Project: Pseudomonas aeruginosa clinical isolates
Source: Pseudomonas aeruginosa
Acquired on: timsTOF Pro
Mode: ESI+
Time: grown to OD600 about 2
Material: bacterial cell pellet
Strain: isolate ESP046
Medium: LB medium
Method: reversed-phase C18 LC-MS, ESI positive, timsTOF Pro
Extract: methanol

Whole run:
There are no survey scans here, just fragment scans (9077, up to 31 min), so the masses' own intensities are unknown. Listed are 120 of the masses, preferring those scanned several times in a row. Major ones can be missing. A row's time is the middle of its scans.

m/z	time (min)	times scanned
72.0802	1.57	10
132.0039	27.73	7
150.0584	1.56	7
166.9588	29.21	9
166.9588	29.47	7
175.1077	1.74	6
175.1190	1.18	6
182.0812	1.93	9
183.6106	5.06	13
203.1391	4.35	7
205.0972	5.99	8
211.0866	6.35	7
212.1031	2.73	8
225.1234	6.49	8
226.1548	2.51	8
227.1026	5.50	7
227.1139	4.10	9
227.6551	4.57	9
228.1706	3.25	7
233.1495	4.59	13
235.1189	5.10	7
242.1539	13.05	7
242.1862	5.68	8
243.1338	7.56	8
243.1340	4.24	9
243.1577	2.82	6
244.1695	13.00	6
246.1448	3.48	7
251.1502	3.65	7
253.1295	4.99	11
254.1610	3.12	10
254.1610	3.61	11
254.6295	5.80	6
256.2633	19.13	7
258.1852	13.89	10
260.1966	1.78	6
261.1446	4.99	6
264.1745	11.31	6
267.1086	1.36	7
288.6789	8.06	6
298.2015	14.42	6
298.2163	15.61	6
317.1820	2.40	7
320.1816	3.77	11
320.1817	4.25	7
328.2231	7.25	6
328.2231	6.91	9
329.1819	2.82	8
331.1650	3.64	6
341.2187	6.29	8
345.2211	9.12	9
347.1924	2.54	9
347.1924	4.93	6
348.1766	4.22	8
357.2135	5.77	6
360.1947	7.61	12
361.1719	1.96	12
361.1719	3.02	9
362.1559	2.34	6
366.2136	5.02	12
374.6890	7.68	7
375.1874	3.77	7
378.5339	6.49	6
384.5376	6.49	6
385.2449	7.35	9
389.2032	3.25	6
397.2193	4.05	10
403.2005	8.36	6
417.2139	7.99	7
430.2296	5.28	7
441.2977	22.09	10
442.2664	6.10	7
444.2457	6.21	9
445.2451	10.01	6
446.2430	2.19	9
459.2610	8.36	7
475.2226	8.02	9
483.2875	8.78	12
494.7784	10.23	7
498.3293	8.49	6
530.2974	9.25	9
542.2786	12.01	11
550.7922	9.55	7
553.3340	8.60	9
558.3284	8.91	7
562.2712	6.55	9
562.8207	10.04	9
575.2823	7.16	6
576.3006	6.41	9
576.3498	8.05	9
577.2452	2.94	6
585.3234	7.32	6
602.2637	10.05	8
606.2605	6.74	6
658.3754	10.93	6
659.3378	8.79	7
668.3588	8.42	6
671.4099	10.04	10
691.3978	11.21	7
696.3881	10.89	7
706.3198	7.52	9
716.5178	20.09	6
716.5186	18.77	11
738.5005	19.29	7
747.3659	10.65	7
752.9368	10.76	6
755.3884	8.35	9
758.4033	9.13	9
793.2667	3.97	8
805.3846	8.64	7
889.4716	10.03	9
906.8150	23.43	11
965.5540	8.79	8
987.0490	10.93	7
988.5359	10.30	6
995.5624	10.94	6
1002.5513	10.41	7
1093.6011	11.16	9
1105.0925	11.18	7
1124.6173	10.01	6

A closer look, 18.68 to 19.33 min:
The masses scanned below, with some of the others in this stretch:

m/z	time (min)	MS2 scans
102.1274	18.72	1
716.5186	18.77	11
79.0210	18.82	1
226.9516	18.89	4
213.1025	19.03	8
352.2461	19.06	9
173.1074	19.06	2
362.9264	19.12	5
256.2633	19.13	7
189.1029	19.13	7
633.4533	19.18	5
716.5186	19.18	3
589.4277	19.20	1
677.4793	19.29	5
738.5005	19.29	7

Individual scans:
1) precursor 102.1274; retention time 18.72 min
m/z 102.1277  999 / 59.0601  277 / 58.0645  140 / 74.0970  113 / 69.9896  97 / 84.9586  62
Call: C6H16N+; most likely C6H15N as [M+H]+. No structure assigned.

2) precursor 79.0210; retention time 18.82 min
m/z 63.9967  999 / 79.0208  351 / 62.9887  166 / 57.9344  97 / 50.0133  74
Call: Composition C2H7OS+; not identified further. A better scan would help confirm this.

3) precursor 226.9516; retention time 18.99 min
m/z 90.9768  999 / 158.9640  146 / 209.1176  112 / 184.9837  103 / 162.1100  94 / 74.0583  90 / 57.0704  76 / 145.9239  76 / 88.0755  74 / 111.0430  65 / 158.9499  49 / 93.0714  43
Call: Reads as salt cluster ion. Estimated probability 0.97.

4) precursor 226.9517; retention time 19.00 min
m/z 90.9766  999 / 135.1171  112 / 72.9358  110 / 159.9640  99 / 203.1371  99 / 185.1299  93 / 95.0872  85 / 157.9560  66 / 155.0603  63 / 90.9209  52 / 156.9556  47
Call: Reads as salt cluster ion. Estimated probability 0.65.

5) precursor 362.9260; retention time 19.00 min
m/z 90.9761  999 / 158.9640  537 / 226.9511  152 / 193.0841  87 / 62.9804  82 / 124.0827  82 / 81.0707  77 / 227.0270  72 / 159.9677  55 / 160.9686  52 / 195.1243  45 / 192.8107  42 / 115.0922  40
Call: Reads as salt cluster ion. Estimated probability 0.94.

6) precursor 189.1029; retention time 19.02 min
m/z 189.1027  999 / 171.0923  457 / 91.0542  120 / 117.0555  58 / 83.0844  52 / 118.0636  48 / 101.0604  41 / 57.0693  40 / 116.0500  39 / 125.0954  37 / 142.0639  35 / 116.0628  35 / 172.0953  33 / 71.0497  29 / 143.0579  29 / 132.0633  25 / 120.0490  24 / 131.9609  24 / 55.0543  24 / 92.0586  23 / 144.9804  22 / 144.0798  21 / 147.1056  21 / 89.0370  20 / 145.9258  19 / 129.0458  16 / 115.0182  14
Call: Ion formula probably C11H13N2O+. Estimated probability 0.68.
Fragment ions: 55.0543 C4H7+ | 57.0693 C4H9+ | 71.0497 C4H7O+ | 91.0542 C7H7+ | 116.0500 C8H6N+ | 171.0923 C11H11N2+ | 189.1027 C11H13N2O+ (precursor)

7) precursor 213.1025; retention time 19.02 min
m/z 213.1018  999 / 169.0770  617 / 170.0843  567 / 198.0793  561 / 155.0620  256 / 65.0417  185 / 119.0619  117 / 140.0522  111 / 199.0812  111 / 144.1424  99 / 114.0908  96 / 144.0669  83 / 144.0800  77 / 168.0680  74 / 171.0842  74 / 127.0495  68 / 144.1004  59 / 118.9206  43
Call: C13H13N2O+; most likely C13H12N2O as [M+H]+. No structure assigned. A better scan would help confirm this. Estimated probability 0.88.
Fragment ions: 144.0800 C10H10N+ | 168.0680 C11H8N2+• | 169.0770 C11H9N2+ | 170.0843 C11H10N2+• | 198.0793 C12H10N2O+• | 213.1018 C13H13N2O+ (precursor)
Possible structures for C13H12N2O [M+H]+ (probability): Harmine, COc1ccc2c(c1)[nH]c1c(C)nccc12: 0.39 | 6-Methoxyharman, COc1ccc2[nH]c3c(C)nccc3c2c1: 0.10 | something else: 0.51

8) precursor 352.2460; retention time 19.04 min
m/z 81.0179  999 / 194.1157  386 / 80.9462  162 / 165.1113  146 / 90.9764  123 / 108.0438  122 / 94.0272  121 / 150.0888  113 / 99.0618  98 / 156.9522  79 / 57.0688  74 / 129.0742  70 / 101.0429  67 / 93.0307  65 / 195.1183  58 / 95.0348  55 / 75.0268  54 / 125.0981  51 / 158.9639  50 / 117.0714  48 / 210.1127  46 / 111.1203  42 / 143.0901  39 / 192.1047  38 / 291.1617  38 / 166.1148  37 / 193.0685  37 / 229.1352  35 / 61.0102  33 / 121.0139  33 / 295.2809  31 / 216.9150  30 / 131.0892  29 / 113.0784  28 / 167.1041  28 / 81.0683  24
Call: C18H35NNaO4+; most likely C18H35NO4 as [M+Na]+. No structure assigned. A better scan would help confirm this. Estimated probability 0.71.
Fragment ions: 93.0307 C4H6NaO+ | 94.0272 C3H5NNaO+ | 95.0348 C2H7O4+ | 108.0438 C6H6NO+ | 150.0888 C7H13NNaO+ | 194.1157 C9H17NNaO2+
Possible structures for C18H35NO4 [M+Na]+ (probability): CCCCCCCCC1OOC(CCCCCCCC(N)=O)O1 (in silico): 0.11 | something else: 0.89

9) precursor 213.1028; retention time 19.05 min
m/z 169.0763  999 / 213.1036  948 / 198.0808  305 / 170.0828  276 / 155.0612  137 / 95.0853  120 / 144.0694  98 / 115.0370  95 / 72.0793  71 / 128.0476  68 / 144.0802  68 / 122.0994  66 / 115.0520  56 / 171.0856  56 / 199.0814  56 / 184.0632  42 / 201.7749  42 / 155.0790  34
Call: [M+H]+ of C13H12N2O; a weak lead is Harmine, COc1ccc2c(c1)[nH]c1c(C)nccc12 or something close to it. A better scan would help confirm this. Estimated probability 0.55.
Fragment ions: 144.0802 C10H10N+ | 155.0612 C10H7N2+ | 169.0763 C11H9N2+ | 213.1036 C13H13N2O+ (precursor)
Possible structures for C13H12N2O [M+H]+ (probability): Harmine, COc1ccc2c(c1)[nH]c1c(C)nccc12: 0.35 | 6-Methoxyharman, COc1ccc2[nH]c3c(C)nccc3c2c1: 0.10 | 7-methoxy-1-methyl-2H-pyrido[3,4-b]indole, COc1ccc2c3cc[nH]c(C)c-3nc2c1: 0.05 | something else: 0.50

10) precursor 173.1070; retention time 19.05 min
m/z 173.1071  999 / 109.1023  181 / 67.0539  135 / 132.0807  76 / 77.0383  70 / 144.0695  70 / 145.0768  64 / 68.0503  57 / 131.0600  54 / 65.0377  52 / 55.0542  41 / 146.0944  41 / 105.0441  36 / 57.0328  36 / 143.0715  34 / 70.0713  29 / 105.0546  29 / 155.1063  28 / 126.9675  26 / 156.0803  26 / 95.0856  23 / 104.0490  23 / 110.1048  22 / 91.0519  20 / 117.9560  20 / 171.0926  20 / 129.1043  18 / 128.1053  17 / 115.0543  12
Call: Ion formula probably C11H13N2+. Estimated probability 0.83.
Fragment ions: 55.0542 C4H7+ | 65.0377 C5H5+ | 67.0539 C5H7+ | 68.0503 C4H6N+ | 77.0383 C6H5+ | 95.0856 C7H11+ | 104.0490 C7H6N+ | 105.0441 C6H5N2+ | 115.0543 C9H7+ | 131.0600 C8H7N2+ | 132.0807 C9H10N+ | 145.0768 C9H9N2+ | 156.0803 C11H10N+ | 173.1071 C11H13N2+ (precursor)

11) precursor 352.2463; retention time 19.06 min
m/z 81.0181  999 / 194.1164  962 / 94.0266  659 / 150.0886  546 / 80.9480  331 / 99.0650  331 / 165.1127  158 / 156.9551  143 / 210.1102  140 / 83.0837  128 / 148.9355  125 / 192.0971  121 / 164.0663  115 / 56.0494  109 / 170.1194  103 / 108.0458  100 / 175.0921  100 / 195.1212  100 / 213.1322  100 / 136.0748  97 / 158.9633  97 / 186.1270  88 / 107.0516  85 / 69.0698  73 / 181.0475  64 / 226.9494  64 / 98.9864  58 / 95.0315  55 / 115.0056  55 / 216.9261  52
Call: Ion formula probably C18H35NNaO4+. A better scan would help confirm this.

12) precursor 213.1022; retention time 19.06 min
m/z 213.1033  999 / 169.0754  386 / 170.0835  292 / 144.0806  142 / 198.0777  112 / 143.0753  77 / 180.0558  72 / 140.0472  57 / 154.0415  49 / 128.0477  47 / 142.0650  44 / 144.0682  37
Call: [M+H]+ of C13H12N2O, probably Harmine, COc1ccc2c(c1)[nH]c1c(C)nccc12. Estimated probability 0.84. Class: Harmala alkaloids.
Fragment ions: 142.0650 C10H8N+ | 144.0806 C10H10N+ | 154.0415 C11H6O+• | 169.0754 C11H9N2+ | 170.0835 C11H10N2+• | 213.1033 C13H13N2O+ (precursor)
Possible structures for C13H12N2O [M+H]+ (probability): Harmine, COc1ccc2c(c1)[nH]c1c(C)nccc12: 0.84 | something else: 0.16

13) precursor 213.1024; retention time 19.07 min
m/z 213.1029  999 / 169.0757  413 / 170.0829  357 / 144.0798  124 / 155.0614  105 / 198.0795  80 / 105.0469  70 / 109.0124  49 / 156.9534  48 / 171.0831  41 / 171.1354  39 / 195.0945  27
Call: Composition C13H13N2O+; not identified further. A better scan would help confirm this.

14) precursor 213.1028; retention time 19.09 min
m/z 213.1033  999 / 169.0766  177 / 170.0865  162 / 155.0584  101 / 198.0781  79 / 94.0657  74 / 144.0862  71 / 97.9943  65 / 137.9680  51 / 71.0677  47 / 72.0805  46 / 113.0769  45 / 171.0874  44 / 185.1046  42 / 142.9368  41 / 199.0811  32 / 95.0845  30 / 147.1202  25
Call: C13H13N2O+; most likely C13H12N2O as [M+H]+. No structure assigned.

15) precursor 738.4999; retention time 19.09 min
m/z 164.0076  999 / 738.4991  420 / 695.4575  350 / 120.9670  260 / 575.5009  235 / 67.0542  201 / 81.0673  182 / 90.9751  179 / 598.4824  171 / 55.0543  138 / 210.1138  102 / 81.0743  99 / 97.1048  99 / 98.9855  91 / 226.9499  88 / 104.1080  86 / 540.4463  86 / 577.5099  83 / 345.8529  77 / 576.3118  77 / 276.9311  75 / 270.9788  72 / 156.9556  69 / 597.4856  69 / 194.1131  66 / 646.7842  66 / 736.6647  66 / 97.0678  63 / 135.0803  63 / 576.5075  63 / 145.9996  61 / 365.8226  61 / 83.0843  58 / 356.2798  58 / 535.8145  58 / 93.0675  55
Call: Low-mass fragments fit 135.0803 C9H11O+, 67.0542 C5H7+, 55.0543 C4H7+. No formula scored well. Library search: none.

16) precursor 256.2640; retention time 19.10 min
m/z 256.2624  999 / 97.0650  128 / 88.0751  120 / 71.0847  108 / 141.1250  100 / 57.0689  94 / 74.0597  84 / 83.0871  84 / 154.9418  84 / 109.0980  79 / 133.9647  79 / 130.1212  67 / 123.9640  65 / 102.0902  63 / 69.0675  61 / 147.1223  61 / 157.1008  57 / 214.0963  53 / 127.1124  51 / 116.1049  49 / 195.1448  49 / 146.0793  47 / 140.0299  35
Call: [M+H]+ of C16H33NO; a weak lead is Palmitamide, CCCCCCCCCCCCCCCC(N)=O or something close to it.

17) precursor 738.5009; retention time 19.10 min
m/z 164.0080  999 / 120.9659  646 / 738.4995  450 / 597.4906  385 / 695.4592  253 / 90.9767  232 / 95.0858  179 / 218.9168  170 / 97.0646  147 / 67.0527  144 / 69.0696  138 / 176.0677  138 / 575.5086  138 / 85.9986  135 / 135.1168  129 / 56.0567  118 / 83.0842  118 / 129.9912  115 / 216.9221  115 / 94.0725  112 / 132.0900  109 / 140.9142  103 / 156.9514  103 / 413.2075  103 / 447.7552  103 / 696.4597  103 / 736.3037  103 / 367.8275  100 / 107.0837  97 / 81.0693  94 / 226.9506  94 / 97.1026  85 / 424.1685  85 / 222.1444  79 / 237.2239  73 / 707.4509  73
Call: Ion formula probably C39H74NNaO8P+. Another ion of the same compound would help confirm this.

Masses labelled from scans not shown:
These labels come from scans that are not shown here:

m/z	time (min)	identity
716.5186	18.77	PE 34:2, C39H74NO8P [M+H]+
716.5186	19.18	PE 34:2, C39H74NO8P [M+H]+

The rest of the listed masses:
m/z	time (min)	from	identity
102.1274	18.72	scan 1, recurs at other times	probably C6H15N [M+H]+ (perhaps background, or a peak's tail)
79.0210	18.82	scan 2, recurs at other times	probably C2H7OS+ (perhaps background, or a peak's tail)
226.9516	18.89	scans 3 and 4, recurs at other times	probably a salt cluster ion (perhaps background, or a peak's tail)
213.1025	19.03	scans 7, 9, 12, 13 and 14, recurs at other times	likely Harmine, C13H12N2O [M+H]+ (perhaps background, or a peak's tail)
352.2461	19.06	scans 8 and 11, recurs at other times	probably C18H35NO4 [M+Na]+ (perhaps background, or a peak's tail)
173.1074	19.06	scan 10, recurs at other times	tentatively C11H13N2+ (perhaps background, or a peak's tail)
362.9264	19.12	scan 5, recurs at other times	probably a salt cluster ion (perhaps background, or a peak's tail)
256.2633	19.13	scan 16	tentatively Palmitamide or an isomer, C16H33NO [M+H]+, usually a lab contaminant
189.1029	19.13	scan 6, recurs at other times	tentatively C11H13N2O+ (perhaps background, or a peak's tail)
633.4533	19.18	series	probably an ethoxylated polymer, in a series 44.026 Da apart in neutral mass
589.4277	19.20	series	probably an ethoxylated polymer, in a series 44.026 Da apart in neutral mass
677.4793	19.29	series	probably an ethoxylated polymer, in a series 44.026 Da apart in neutral mass
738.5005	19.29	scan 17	tentatively C39H74NNaO8P+